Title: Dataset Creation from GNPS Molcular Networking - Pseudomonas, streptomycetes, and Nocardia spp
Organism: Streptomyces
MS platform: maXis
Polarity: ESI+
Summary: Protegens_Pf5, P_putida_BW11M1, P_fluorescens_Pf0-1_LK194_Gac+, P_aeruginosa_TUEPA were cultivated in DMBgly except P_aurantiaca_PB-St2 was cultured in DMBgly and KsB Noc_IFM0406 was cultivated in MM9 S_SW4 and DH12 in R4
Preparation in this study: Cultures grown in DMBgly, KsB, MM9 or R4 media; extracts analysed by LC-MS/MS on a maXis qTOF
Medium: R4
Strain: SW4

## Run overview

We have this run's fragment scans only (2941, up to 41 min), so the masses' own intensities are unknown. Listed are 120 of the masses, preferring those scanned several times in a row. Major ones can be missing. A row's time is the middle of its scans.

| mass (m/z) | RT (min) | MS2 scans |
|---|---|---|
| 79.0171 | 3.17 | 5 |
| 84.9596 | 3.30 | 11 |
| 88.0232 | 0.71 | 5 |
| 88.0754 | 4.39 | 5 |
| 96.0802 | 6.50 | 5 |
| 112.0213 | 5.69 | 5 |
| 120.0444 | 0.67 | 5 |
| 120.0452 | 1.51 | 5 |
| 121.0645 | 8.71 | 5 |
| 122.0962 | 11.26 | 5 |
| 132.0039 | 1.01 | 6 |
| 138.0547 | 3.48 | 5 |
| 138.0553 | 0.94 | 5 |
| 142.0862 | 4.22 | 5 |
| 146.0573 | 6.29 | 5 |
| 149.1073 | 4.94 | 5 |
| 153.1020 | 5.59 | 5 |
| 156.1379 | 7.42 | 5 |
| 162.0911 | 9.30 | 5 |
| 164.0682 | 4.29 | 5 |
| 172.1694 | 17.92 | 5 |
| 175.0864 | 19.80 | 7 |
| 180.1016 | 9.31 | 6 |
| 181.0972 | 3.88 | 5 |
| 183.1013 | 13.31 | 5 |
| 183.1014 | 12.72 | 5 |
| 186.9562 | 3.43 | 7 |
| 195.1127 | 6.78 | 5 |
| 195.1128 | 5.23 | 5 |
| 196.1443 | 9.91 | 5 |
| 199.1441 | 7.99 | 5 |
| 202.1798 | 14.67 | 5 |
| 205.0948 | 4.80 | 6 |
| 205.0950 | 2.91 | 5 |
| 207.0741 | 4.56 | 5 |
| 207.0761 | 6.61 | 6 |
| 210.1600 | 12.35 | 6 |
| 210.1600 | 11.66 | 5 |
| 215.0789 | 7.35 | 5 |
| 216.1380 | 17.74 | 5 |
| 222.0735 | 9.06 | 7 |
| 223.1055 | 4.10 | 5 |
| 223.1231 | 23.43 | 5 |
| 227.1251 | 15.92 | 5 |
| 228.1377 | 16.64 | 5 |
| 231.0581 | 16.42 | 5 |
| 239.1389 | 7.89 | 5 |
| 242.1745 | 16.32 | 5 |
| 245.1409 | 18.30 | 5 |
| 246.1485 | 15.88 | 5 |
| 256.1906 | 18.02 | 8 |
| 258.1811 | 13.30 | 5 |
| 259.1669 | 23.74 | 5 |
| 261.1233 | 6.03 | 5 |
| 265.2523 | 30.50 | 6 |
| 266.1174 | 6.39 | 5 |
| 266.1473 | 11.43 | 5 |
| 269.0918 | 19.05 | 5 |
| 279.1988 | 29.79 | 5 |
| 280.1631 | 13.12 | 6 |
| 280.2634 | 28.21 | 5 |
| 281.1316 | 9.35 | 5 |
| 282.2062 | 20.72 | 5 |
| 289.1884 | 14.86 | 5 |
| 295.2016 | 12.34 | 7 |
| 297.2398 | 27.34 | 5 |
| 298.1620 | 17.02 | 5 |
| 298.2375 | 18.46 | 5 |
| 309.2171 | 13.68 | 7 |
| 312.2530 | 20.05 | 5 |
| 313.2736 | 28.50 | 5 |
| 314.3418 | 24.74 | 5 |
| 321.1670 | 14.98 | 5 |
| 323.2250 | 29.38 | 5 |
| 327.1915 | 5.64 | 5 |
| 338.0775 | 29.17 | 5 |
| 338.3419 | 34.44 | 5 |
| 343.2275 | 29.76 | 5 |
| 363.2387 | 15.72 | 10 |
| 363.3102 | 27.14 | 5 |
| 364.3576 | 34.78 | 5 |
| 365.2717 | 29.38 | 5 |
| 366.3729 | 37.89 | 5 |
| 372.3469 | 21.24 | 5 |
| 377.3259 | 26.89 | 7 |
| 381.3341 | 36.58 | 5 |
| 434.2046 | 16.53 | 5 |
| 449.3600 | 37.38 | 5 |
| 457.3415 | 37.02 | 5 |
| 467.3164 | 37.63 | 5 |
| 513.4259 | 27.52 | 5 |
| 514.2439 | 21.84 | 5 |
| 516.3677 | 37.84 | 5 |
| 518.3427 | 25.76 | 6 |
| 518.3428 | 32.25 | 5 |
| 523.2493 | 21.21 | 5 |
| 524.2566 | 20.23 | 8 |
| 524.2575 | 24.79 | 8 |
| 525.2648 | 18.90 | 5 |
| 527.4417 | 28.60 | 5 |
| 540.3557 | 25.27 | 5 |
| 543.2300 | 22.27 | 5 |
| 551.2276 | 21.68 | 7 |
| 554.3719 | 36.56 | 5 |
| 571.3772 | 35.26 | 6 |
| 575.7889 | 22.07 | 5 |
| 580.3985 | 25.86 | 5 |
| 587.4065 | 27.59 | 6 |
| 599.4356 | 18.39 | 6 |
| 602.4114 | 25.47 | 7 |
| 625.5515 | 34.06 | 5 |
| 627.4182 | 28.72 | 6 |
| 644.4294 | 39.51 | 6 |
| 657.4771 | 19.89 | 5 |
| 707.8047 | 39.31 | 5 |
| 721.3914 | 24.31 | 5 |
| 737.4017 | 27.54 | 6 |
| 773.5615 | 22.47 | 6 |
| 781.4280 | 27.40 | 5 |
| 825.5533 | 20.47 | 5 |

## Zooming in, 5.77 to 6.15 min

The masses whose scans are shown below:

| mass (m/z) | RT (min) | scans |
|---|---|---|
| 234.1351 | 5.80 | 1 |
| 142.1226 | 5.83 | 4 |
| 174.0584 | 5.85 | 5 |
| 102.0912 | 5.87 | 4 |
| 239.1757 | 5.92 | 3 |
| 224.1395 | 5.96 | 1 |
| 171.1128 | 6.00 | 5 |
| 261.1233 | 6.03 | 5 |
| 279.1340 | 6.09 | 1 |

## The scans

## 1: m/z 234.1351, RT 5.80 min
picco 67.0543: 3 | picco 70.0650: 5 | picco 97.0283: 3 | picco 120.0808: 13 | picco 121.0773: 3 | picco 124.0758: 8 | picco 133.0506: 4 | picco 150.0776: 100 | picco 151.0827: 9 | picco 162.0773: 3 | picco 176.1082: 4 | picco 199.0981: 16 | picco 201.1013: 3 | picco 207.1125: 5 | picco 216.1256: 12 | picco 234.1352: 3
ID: C11H16N5O+; most likely C11H15N5O as [M+H]+. No structure assigned.
Annotated peaks: 234.1352 C11H16N5O+ (precursor); 216.1256 C11H14N5+ (loss of H2O); 199.0981 C11H11N4+ (loss of H2O + NH3); 150.0776 C6H8N5+ (loss of C5H8O); 124.0758 C7H10NO+; 120.0808 C8H10N+; 70.0650 C4H8N+
Structure candidates for C11H15N5O [M+H]+, most likely first: 2-methyl-4-[(9-methylpurin-6-yl)amino]but-2-en-1-ol, CC(=CCNc1ncnc2c1ncn2C)CO 0.21; 2-[(9-methylpurin-6-yl)amino]cyclopentan-1-ol, Cn1cnc2c(NC3CCCC3O)ncnc21 0.12; CC(=CCNc1ncn(C)c2ncnc1-2)CO (in silico) 0.03; 2-methyl-4-[(2-methyl-7H-purin-6-yl)amino]but-2-en-1-ol, CC(=CCNc1nc(C)nc2nc[nH]c12)CO 0.03; something else 0.61

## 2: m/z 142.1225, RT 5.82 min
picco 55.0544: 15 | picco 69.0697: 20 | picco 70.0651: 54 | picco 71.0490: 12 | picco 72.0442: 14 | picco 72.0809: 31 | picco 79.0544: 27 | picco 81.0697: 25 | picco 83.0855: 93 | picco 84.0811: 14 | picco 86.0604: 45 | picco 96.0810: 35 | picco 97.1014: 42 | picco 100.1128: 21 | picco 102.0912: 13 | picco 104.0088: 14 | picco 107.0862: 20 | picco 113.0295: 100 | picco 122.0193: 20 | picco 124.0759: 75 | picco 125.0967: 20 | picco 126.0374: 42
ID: C8H16NO+; most likely C8H15NO as [M+H]+. No structure assigned.
Annotated peaks: 125.0967 C8H13O+ (loss of NH3); 107.0862 C8H11+ (loss of H2O + NH3); 102.0912 C5H12NO+ (loss of C3H4); 100.1128 C6H14N+ (loss of C2H2O); 97.1014 C7H13+ (loss of CH3NO); 96.0810 C6H10N+ (loss of C2H6O); 86.0604 C4H8NO+ (loss of C4H8); 84.0811 C5H10N+ (loss of C3H6O); 83.0855 C6H11+ (loss of C2H5NO); 81.0697 C6H9+ (loss of C2H7NO); 79.0544 C6H7+; 72.0809 C4H10N+ (loss of C4H6O); 72.0442 C3H6NO+ (loss of C5H10); 71.0490 C4H7O+ (loss of C4H9N); 70.0651 C4H8N+ (loss of C4H8O); 69.0697 C5H9+ (loss of C3H7NO); 55.0544 C4H7+ (loss of C4H9NO)

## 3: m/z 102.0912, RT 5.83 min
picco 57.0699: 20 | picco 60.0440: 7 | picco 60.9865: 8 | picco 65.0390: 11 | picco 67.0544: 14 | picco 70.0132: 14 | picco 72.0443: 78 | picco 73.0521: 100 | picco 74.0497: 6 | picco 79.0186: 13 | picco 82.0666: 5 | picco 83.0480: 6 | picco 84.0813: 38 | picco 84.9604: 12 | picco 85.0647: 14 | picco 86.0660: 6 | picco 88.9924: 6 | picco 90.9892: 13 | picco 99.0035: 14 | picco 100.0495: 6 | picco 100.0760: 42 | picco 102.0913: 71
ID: Composition C5H12NO+; not identified further.
Annotated peaks: 102.0913 C5H12NO+ (precursor); 85.0647 C5H9O+ (loss of NH3); 84.0813 C5H10N+ (loss of H2O); 72.0443 C3H6NO+ (loss of C2H6); 67.0544 C5H7+ (loss of H2O + NH3); 60.0440 C2H6NO+ (loss of C3H6); 57.0699 C4H9+ (loss of CH3NO)

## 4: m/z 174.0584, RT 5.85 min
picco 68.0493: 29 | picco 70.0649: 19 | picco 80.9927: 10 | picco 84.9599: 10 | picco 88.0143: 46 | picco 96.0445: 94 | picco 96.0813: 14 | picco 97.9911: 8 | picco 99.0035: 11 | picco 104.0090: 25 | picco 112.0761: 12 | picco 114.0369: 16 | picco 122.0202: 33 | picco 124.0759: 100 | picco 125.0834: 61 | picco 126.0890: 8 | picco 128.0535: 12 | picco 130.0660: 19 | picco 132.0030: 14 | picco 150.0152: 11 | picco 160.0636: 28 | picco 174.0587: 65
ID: Best ion formula, uncertain: C7H12NO2S+.
Annotated peaks: 174.0587 C7H12NO2S+ (precursor); 128.0535 C6H10NS+ (loss of CH2O2); 124.0759 C7H10NO+ (loss of H2OS); 114.0369 C5H8NS+ (loss of C2H4O2); 112.0761 C6H10NO+ (loss of CH2OS); 96.0813 C6H10N+ (loss of CH2O2S); 96.0445 C5H6NO+ (loss of C2H6OS); 70.0649 C4H8N+; 68.0493 C4H6N+

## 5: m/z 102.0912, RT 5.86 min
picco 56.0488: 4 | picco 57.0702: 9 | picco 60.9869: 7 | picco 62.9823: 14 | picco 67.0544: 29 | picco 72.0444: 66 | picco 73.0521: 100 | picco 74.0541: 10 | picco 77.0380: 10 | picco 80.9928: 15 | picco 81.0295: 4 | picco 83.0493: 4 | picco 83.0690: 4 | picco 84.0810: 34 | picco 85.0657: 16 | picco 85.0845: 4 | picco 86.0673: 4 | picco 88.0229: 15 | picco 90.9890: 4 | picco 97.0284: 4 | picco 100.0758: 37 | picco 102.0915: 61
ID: Composition C5H12NO+; not identified further.
Annotated peaks: 102.0915 C5H12NO+ (precursor); 85.0657 C5H9O+ (loss of NH3); 84.0810 C5H10N+ (loss of H2O); 72.0444 C3H6NO+ (loss of C2H6); 67.0544 C5H7+ (loss of H2O + NH3); 57.0702 C4H9+ (loss of CH3NO); 56.0488 C3H6N+ (loss of C2H6O)

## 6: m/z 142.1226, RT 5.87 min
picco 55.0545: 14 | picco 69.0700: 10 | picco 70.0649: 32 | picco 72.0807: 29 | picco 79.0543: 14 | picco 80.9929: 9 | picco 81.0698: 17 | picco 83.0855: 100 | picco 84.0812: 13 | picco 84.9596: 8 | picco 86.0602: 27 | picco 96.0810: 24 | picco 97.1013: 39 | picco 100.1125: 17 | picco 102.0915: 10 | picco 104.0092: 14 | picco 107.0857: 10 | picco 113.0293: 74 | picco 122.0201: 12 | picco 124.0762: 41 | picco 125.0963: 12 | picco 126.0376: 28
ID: C8H16NO+; most likely C8H15NO as [M+H]+. No structure assigned.
Annotated peaks: 125.0963 C8H13O+ (loss of NH3); 107.0857 C8H11+ (loss of H2O + NH3); 102.0915 C5H12NO+ (loss of C3H4); 100.1125 C6H14N+ (loss of C2H2O); 97.1013 C7H13+ (loss of CH3NO); 96.0810 C6H10N+ (loss of C2H6O); 86.0602 C4H8NO+ (loss of C4H8); 84.0812 C5H10N+ (loss of C3H6O); 83.0855 C6H11+ (loss of C2H5NO); 81.0698 C6H9+ (loss of C2H7NO); 79.0543 C6H7+; 72.0807 C4H10N+ (loss of C4H6O); 70.0649 C4H8N+ (loss of C4H8O); 69.0700 C5H9+ (loss of C3H7NO); 55.0545 C4H7+ (loss of C4H9NO)

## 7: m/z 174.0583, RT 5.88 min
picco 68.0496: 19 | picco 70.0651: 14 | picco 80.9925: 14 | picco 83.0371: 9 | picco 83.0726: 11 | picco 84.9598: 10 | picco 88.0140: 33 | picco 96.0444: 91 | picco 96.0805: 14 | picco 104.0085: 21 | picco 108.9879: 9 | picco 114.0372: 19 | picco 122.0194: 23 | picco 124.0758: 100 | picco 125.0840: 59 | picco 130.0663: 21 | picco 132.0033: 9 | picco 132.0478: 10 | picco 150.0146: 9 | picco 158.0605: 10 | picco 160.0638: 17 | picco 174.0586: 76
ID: Best ion formula, uncertain: C7H12NO2S+.
Annotated peaks: 174.0586 C7H12NO2S+ (precursor); 132.0478 C5H10NOS+ (loss of C2H2O); 124.0758 C7H10NO+ (loss of H2OS); 122.0194 C7H6S+•; 114.0372 C5H8NS+ (loss of C2H4O2); 96.0805 C6H10N+ (loss of CH2O2S); 96.0444 C5H6NO+ (loss of C2H6OS); 70.0651 C4H8N+; 68.0496 C4H6N+

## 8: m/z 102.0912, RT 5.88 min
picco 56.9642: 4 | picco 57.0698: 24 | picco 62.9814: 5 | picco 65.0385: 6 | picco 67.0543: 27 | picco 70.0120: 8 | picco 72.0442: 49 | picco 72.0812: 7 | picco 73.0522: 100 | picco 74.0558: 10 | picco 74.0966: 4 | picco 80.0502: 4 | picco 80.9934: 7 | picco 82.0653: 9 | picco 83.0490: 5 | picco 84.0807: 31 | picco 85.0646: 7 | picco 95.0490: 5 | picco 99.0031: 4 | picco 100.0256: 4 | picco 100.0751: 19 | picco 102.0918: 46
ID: Composition C5H12NO+; not identified further.
Annotated peaks: 102.0918 C5H12NO+ (precursor); 85.0646 C5H9O+ (loss of NH3); 84.0807 C5H10N+ (loss of H2O); 74.0966 C4H12N+ (loss of CO); 72.0812 C4H10N+ (loss of CH2O); 72.0442 C3H6NO+ (loss of C2H6); 67.0543 C5H7+ (loss of H2O + NH3); 57.0698 C4H9+ (loss of CH3NO)

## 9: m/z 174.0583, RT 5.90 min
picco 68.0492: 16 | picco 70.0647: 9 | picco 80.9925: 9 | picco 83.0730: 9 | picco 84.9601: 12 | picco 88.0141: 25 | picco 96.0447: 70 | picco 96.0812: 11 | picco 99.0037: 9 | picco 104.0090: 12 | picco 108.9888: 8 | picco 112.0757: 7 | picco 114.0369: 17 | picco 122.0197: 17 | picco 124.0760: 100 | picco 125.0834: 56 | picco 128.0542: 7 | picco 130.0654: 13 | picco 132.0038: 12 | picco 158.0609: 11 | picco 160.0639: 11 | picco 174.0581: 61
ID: Best ion formula, uncertain: C7H12NO2S+.
Annotated peaks: 174.0581 C7H12NO2S+ (precursor); 124.0760 C7H10NO+ (loss of H2OS); 114.0369 C5H8NS+ (loss of C2H4O2); 112.0757 C6H10NO+ (loss of CH2OS); 96.0812 C6H10N+ (loss of CH2O2S); 96.0447 C5H6NO+ (loss of C2H6OS); 70.0647 C4H8N+; 68.0492 C4H6N+

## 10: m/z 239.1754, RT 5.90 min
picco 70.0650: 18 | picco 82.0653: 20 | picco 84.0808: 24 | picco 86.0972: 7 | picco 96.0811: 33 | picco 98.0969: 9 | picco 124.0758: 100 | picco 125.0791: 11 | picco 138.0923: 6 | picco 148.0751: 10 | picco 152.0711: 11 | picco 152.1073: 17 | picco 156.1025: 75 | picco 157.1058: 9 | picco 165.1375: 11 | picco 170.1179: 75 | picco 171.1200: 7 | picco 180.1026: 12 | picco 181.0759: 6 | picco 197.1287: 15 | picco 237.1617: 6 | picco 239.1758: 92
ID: Best ion formula, uncertain: C13H23N2O2+.
Annotated peaks: 239.1758 C13H23N2O2+ (precursor); 197.1287 C10H17N2O2+ (loss of C3H6); 180.1026 C10H14NO2+ (loss of C3H9N); 170.1179 C9H16NO2+ (loss of C4H7N); 156.1025 C8H14NO2+ (loss of C5H9N); 152.1073 C9H14NO+ (loss of C4H9NO); 152.0711 C8H10NO2+ (loss of C5H13N); 138.0923 C8H12NO+; 124.0758 C7H10NO+; 98.0969 C6H12N+; 96.0811 C6H10N+; 86.0972 C5H12N+; 84.0808 C5H10N+; 82.0653 C5H8N+; 70.0650 C4H8N+

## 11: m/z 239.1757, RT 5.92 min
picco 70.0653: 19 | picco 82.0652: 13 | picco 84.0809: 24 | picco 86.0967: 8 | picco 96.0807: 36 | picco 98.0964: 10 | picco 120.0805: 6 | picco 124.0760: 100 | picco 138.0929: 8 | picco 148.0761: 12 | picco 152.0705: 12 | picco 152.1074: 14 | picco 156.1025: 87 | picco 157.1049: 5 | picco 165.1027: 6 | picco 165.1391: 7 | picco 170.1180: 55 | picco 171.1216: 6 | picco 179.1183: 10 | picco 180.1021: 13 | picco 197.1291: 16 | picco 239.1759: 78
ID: Best ion formula, uncertain: C13H23N2O2+.
Annotated peaks: 239.1759 C13H23N2O2+ (precursor); 197.1291 C10H17N2O2+ (loss of C3H6); 180.1021 C10H14NO2+ (loss of C3H9N); 179.1183 C10H15N2O+ (loss of C3H8O); 170.1180 C9H16NO2+ (loss of C4H7N); 165.1391 C10H17N2+ (loss of C3H6O2); 165.1027 C9H13N2O+ (loss of C4H10O); 156.1025 C8H14NO2+ (loss of C5H9N); 152.1074 C9H14NO+ (loss of C4H9NO); 152.0705 C8H10NO2+ (loss of C5H13N); 124.0760 C7H10NO+; 120.0805 C8H10N+; 98.0964 C6H12N+; 96.0807 C6H10N+; 86.0967 C5H12N+; 84.0809 C5H10N+; 82.0652 C5H8N+; 70.0653 C4H8N+

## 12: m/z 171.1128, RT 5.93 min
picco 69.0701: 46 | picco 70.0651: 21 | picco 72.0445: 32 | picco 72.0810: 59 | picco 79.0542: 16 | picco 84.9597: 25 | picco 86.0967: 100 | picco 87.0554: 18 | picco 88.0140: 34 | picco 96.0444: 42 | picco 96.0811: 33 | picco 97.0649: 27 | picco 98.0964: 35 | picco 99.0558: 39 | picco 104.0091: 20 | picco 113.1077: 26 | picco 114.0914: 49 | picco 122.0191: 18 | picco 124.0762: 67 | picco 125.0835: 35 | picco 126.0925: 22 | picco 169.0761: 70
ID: C8H15N2O2+; most likely C8H14N2O2 as [M+H]+. No structure assigned.
Annotated peaks: 126.0925 C7H12NO+ (loss of CH3NO); 124.0762 C7H10NO+ (loss of CH5NO); 114.0914 C6H12NO+ (loss of C2H3NO); 113.1077 C6H13N2+ (loss of C2H2O2); 99.0558 C4H7N2O+ (loss of C4H8O); 98.0964 C6H12N+ (loss of C2H3NO2); 97.0649 C6H9O+ (loss of C2H6N2O); 96.0811 C6H10N+ (loss of C2H5NO2); 96.0444 C5H6NO+ (loss of C3H9NO); 87.0554 C3H7N2O+ (loss of C5H8O); 86.0967 C5H12N+ (loss of C3H3NO2); 79.0542 C6H7+ (loss of C2H8N2O2); 72.0810 C4H10N+ (loss of C4H5NO2); 72.0445 C3H6NO+ (loss of C5H9NO); 70.0651 C4H8N+; 69.0701 C5H9+
Structure candidates for C8H14N2O2 [M+H]+, most likely first: 2-methyl-5-propan-2-yl-2,5-dihydropyrazine-3,6-diol, CC1N=C(O)C(C(C)C)N=C1O 0.21; 3-butylpiperazine-2,5-dione, CCCCC1NC(=O)CNC1=O 0.04; CCC(C)C1NC(=O)CNC1=O 0.03; something else 0.72

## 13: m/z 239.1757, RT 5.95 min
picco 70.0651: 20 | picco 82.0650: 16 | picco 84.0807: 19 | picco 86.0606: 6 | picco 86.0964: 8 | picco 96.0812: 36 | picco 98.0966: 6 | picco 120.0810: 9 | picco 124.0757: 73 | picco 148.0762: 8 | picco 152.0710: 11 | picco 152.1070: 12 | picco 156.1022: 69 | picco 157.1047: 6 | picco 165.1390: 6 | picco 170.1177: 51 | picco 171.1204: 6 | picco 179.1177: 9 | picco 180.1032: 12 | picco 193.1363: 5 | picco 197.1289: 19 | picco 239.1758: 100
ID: Best ion formula, uncertain: C13H23N2O2+.
Annotated peaks: 239.1758 C13H23N2O2+ (precursor); 197.1289 C10H17N2O2+ (loss of C3H6); 180.1032 C10H14NO2+ (loss of C3H9N); 179.1177 C10H15N2O+ (loss of C3H8O); 170.1177 C9H16NO2+ (loss of C4H7N); 165.1390 C10H17N2+ (loss of C3H6O2); 156.1022 C8H14NO2+ (loss of C5H9N); 152.1070 C9H14NO+ (loss of C4H9NO); 152.0710 C8H10NO2+ (loss of C5H13N); 124.0757 C7H10NO+; 120.0810 C8H10N+; 98.0966 C6H12N+; 96.0812 C6H10N+; 86.0964 C5H12N+; 86.0606 C4H8NO+; 84.0807 C5H10N+; 82.0650 C5H8N+; 70.0651 C4H8N+

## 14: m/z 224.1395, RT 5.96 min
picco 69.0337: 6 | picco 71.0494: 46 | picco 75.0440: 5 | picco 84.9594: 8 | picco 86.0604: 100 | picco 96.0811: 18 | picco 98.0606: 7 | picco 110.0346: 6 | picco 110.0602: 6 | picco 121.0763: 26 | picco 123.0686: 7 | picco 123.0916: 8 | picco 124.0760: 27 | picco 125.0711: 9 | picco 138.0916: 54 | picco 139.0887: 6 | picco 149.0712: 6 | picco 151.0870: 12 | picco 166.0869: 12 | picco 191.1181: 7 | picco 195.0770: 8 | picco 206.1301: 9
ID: Ranked ion formulas (unconfirmed): C11H18N3O2+ 0.83. If C11H18N3O2+: fragment formulas: 206.1301 C11H16N3O+, 166.0869 C9H12NO2+, 151.0870 C8H11N2O+, 149.0712 C8H9N2O+, 138.0916 C8H12NO+, 125.0711 C6H9N2O+, 124.0760 C7H10NO+, 123.0916 C7H11N2+, 121.0763 C7H9N2+, 110.0602 C6H8NO+, 110.0346 C4H4N3O+, 98.0606 C5H8NO+, 96.0811 C6H10N+, 86.0604 C4H8NO+, 75.0440 C3H7O2+, 71.0494 C4H7O+, 69.0337 C4H5O+.

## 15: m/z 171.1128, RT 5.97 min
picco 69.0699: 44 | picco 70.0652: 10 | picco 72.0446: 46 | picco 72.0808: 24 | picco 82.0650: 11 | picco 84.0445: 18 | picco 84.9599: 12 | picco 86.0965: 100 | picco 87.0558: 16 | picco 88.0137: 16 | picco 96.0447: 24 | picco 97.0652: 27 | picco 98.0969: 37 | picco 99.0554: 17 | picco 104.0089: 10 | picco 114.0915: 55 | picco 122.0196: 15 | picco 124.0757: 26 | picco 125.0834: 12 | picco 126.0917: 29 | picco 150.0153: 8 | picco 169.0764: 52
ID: C8H15N2O2+; most likely C8H14N2O2 as [M+H]+. No structure assigned. Likely class: Carboxylic acids and derivatives.
Annotated peaks: 126.0917 C7H12NO+ (loss of CH3NO); 124.0757 C7H10NO+ (loss of CH5NO); 114.0915 C6H12NO+ (loss of C2H3NO); 99.0554 C4H7N2O+ (loss of C4H8O); 98.0969 C6H12N+ (loss of C2H3NO2); 97.0652 C6H9O+ (loss of C2H6N2O); 96.0447 C5H6NO+ (loss of C3H9NO); 87.0558 C3H7N2O+ (loss of C5H8O); 86.0965 C5H12N+ (loss of C3H3NO2); 84.0445 C4H6NO+ (loss of C4H9NO); 82.0650 C5H8N+ (loss of C3H7NO2); 72.0808 C4H10N+ (loss of C4H5NO2); 72.0446 C3H6NO+ (loss of C5H9NO); 70.0652 C4H8N+; 69.0699 C5H9+
Structure candidates for C8H14N2O2 [M+H]+, most likely first: 3-(2-methylpropyl)piperazine-2,5-dione, CC(C)CC1NC(=O)CNC1=O 0.10; something else 0.90

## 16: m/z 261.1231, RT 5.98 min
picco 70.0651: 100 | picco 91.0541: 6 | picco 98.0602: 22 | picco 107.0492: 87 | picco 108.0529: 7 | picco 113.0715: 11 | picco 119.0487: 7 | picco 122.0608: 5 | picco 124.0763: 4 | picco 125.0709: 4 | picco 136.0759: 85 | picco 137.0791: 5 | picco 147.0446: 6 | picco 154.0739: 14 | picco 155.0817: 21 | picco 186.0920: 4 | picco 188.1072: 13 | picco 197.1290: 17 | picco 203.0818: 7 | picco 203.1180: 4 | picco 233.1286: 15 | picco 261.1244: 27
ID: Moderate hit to cyclo(tyrosyl-prolyl), O=C1C(Cc2ccc(O)cc2)N=C(O)C2CCCN12; C14H16N2O3 as [M+H]+. The formula is firmer than the structure. Belongs to Organic acids and derivatives > Carboxylic acids and derivatives.
Annotated peaks: 261.1244 C14H17N2O3+ (precursor); 233.1286 C13H17N2O2+ (loss of CO); 188.1072 C12H14NO+ (loss of C2H3NO2); 155.0817 C7H11N2O2+; 154.0739 C7H10N2O2+•; 147.0446 C9H7O2+; 136.0759 C8H10NO+; 119.0487 C8H7O+; 113.0715 C5H9N2O+; 107.0492 C7H7O+; 98.0602 C5H8NO+; 70.0651 C4H8N+

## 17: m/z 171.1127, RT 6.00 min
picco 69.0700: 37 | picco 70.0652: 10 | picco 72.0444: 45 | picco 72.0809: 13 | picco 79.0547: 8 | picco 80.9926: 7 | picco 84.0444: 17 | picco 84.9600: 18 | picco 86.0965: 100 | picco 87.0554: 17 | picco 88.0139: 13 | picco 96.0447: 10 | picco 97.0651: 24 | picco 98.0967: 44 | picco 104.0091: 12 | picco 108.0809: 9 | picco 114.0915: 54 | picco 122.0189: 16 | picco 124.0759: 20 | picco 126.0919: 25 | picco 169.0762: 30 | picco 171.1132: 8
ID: C8H15N2O2+; most likely C8H14N2O2 as [M+H]+. No structure assigned. Likely class: Carboxylic acids and derivatives.
Annotated peaks: 171.1132 C8H15N2O2+ (precursor); 126.0919 C7H12NO+ (loss of CH3NO); 124.0759 C7H10NO+ (loss of CH5NO); 114.0915 C6H12NO+ (loss of C2H3NO); 108.0809 C7H10N+ (loss of CH5NO2); 98.0967 C6H12N+ (loss of C2H3NO2); 97.0651 C6H9O+ (loss of C2H6N2O); 96.0447 C5H6NO+ (loss of C3H9NO); 87.0554 C3H7N2O+ (loss of C5H8O); 86.0965 C5H12N+ (loss of C3H3NO2); 84.0444 C4H6NO+ (loss of C4H9NO); 79.0547 C6H7+ (loss of C2H8N2O2); 72.0809 C4H10N+ (loss of C4H5NO2); 72.0444 C3H6NO+ (loss of C5H9NO); 70.0652 C4H8N+; 69.0700 C5H9+
Structure candidates for C8H14N2O2 [M+H]+, most likely first: 3-(2-methylpropyl)piperazine-2,5-dione, CC(C)CC1NC(=O)CNC1=O 0.10; something else 0.90

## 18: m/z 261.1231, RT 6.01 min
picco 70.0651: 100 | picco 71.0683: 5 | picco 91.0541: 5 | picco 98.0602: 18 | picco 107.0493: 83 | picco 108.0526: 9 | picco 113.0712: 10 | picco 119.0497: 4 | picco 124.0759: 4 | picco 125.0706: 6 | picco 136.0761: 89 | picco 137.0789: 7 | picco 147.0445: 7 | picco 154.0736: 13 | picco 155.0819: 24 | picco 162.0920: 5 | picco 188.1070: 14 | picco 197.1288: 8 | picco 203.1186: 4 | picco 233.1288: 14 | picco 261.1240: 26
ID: [M+H]+, C14H16N2O3, C1(O)=NC(Cc2ccc(O)cc2)C(=O)N2CCCC12, cyclo(tyrosyl-prolyl) [level 2]. Class: Carboxylic acids and derivatives.
Annotated peaks: 261.1240 C14H17N2O3+ (precursor); 233.1288 C13H17N2O2+ (loss of CO); 188.1070 C12H14NO+ (loss of C2H3NO2); 155.0819 C7H11N2O2+; 154.0736 C7H10N2O2+•; 147.0445 C9H7O2+; 136.0761 C8H10NO+ tyrosine immonium; 119.0497 C8H7O+; 113.0712 C5H9N2O+; 107.0493 C7H7O+ hydroxybenzyl; 98.0602 C5H8NO+; 70.0651 C4H8N+ pyrrolinium (proline/pyrrolidine immonium)

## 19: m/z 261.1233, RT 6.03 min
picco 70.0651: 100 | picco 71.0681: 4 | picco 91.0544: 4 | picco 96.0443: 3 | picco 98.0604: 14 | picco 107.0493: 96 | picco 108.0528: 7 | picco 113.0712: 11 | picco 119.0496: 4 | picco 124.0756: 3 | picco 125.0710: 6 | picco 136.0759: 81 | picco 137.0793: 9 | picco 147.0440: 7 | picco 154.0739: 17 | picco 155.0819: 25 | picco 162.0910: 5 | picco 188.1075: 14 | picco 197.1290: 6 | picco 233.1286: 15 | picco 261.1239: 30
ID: C14H16N2O3, seen as [M+H]+. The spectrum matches cyclo(tyrosyl-prolyl), O=C1C(Cc2ccc(O)cc2)N=C(O)C2CCCN12 (MSI level 2). Compound class: Organic acids and derivatives / Carboxylic acids and derivatives.
Annotated peaks: 261.1239 C14H17N2O3+ (precursor); 233.1286 C13H17N2O2+ (loss of CO); 188.1075 C12H14NO+ (loss of C2H3NO2); 155.0819 C7H11N2O2+; 154.0739 C7H10N2O2+•; 147.0440 C9H7O2+; 136.0759 C8H10NO+ tyrosine immonium; 119.0496 C8H7O+; 113.0712 C5H9N2O+; 107.0493 C7H7O+ hydroxybenzyl; 98.0604 C5H8NO+; 70.0651 C4H8N+ pyrrolinium (proline/pyrrolidine immonium)

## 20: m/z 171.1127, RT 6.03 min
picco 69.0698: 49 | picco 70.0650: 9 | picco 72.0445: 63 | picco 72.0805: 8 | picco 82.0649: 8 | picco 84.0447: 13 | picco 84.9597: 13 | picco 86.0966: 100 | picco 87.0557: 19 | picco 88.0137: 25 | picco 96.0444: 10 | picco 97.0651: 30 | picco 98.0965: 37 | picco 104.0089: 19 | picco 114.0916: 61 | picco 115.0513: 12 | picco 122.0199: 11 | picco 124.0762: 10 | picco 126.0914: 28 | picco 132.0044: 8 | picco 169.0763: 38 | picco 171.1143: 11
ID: C8H15N2O2+; most likely C8H14N2O2 as [M+H]+. No structure assigned. Likely class: Carboxylic acids and derivatives.
Annotated peaks: 171.1143 C8H15N2O2+ (precursor); 126.0914 C7H12NO+ (loss of CH3NO); 124.0762 C7H10NO+ (loss of CH5NO); 115.0513 C4H7N2O2+ (loss of C4H8); 114.0916 C6H12NO+ (loss of C2H3NO); 98.0965 C6H12N+ (loss of C2H3NO2); 97.0651 C6H9O+ (loss of C2H6N2O); 96.0444 C5H6NO+ (loss of C3H9NO); 87.0557 C3H7N2O+ (loss of C5H8O); 86.0966 C5H12N+ (loss of C3H3NO2); 84.0447 C4H6NO+ (loss of C4H9NO); 82.0649 C5H8N+ (loss of C3H7NO2); 72.0805 C4H10N+ (loss of C4H5NO2); 72.0445 C3H6NO+ (loss of C5H9NO); 70.0650 C4H8N+; 69.0698 C5H9+
Structure candidates for C8H14N2O2 [M+H]+, most likely first: 3-(2-methylpropyl)piperazine-2,5-dione, CC(C)CC1NC(=O)CNC1=O 0.10; something else 0.90

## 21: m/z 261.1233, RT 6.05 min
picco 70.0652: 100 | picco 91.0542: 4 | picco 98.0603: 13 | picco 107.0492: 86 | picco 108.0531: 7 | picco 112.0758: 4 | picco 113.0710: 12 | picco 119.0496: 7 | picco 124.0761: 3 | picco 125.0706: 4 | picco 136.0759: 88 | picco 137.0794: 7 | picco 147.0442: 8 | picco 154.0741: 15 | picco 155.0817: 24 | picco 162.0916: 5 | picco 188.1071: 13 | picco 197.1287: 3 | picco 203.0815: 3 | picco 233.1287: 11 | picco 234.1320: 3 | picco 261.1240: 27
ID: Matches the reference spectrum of cyclo(tyrosyl-prolyl). Formula C14H16N2O3, ion [M+H]+, structure O=C1C(Cc2ccc(O)cc2)N=C(O)C2CCCN12. (Organic acids and derivatives > Carboxylic acids and derivatives).
Annotated peaks: 261.1240 C14H17N2O3+ (precursor); 233.1287 C13H17N2O2+ (loss of CO); 188.1071 C12H14NO+ (loss of C2H3NO2); 155.0817 C7H11N2O2+; 154.0741 C7H10N2O2+•; 147.0442 C9H7O2+; 136.0759 C8H10NO+ tyrosine immonium; 119.0496 C8H7O+; 113.0710 C5H9N2O+; 107.0492 C7H7O+ hydroxybenzyl; 98.0603 C5H8NO+; 70.0652 C4H8N+ pyrrolinium (proline/pyrrolidine immonium)

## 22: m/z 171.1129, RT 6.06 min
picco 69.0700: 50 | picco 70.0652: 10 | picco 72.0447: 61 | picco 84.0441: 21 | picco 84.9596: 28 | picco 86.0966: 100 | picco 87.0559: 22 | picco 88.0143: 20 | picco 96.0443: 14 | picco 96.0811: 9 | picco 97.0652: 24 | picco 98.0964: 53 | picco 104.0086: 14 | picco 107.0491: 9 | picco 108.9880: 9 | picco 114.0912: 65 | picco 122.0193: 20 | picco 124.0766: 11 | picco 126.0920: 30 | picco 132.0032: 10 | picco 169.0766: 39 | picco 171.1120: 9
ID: C8H15N2O2+; most likely C8H14N2O2 as [M+H]+. No structure assigned. Likely class: Carboxylic acids and derivatives.
Annotated peaks: 171.1120 C8H15N2O2+ (precursor); 126.0920 C7H12NO+ (loss of CH3NO); 124.0766 C7H10NO+ (loss of CH5NO); 114.0912 C6H12NO+ (loss of C2H3NO); 107.0491 C7H7O+; 98.0964 C6H12N+ (loss of C2H3NO2); 97.0652 C6H9O+ (loss of C2H6N2O); 96.0811 C6H10N+ (loss of C2H5NO2); 96.0443 C5H6NO+ (loss of C3H9NO); 87.0559 C3H7N2O+ (loss of C5H8O); 86.0966 C5H12N+ (loss of C3H3NO2); 84.0441 C4H6NO+ (loss of C4H9NO); 72.0447 C3H6NO+ (loss of C5H9NO); 70.0652 C4H8N+; 69.0700 C5H9+
Structure candidates for C8H14N2O2 [M+H]+, most likely first: 3-(2-methylpropyl)piperazine-2,5-dione, CC(C)CC1NC(=O)CNC1=O 0.10; something else 0.90

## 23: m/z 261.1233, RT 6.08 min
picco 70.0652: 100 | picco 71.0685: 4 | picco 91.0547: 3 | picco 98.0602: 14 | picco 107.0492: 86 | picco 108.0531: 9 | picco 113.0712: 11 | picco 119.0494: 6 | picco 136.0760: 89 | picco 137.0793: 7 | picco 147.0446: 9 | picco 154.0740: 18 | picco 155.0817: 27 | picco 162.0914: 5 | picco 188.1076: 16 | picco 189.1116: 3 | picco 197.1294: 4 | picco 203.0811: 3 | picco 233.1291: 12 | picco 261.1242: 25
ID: Neutral formula C14H16N2O3 ([M+H]+); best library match cyclo(tyrosyl-prolyl), SMILES O=C1C(Cc2ccc(O)cc2)N=C(O)C2CCCN12. Isomers are not excluded. Class: Organic acids and derivatives / Carboxylic acids and derivatives.
Annotated peaks: 261.1242 C14H17N2O3+ (precursor); 233.1291 C13H17N2O2+ (loss of CO); 188.1076 C12H14NO+ (loss of C2H3NO2); 155.0817 C7H11N2O2+; 154.0740 C7H10N2O2+•; 147.0446 C9H7O2+; 136.0760 C8H10NO+ tyrosine immonium; 119.0494 C8H7O+; 113.0712 C5H9N2O+; 107.0492 C7H7O+ hydroxybenzyl; 98.0602 C5H8NO+; 70.0652 C4H8N+ pyrrolinium (proline/pyrrolidine immonium)

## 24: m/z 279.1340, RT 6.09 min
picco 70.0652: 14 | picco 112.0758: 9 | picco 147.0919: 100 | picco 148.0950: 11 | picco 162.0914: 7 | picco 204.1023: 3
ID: Tentatively alpha-ribazole, Cc1cc2ncn(C3OC(CO)C(O)C3O)c2cc1C or a related isomer (C14H18N2O4, [M+H]+). Likely class: Nucleoside and nucleotide analogues.
Annotated peaks: 162.0914 C10H12NO+; 147.0919 C9H11N2+; 112.0758 C6H10NO+; 70.0652 C4H8N+
Structure candidates for C14H18N2O4 [M+H]+, most likely first: alpha-ribazole, Cc1cc2ncn(C3OC(CO)C(O)C3O)c2cc1C 0.47; something else 0.53

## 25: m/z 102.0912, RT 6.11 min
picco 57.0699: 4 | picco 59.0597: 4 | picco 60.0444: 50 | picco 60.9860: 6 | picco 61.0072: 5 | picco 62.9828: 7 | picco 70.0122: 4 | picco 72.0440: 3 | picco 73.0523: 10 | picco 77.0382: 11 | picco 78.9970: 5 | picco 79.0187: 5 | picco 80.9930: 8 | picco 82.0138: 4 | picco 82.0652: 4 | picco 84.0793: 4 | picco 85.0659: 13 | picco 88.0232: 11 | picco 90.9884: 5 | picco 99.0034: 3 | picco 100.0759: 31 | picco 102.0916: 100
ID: Composition C5H12NO+; not identified further.

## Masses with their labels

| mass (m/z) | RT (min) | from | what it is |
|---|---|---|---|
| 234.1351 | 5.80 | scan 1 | probably C11H15N5O [M+H]+ |
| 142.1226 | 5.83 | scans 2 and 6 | probably C8H15NO [M+H]+ |
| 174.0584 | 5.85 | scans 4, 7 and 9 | tentatively C7H12NO2S+ |
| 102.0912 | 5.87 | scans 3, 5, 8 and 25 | C5H12NO+ |
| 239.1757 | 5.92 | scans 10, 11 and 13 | tentatively C13H23N2O2+ |
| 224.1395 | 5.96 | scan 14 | unassigned |
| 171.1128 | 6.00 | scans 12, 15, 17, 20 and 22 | probably C8H14N2O2 [M+H]+ |
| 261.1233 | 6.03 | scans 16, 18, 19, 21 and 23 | putatively cyclo(tyrosyl-prolyl), C14H16N2O3 [M+H]+ |
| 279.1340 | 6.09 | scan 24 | tentatively alpha-ribazole or an isomer, C14H18N2O4 [M+H]+ |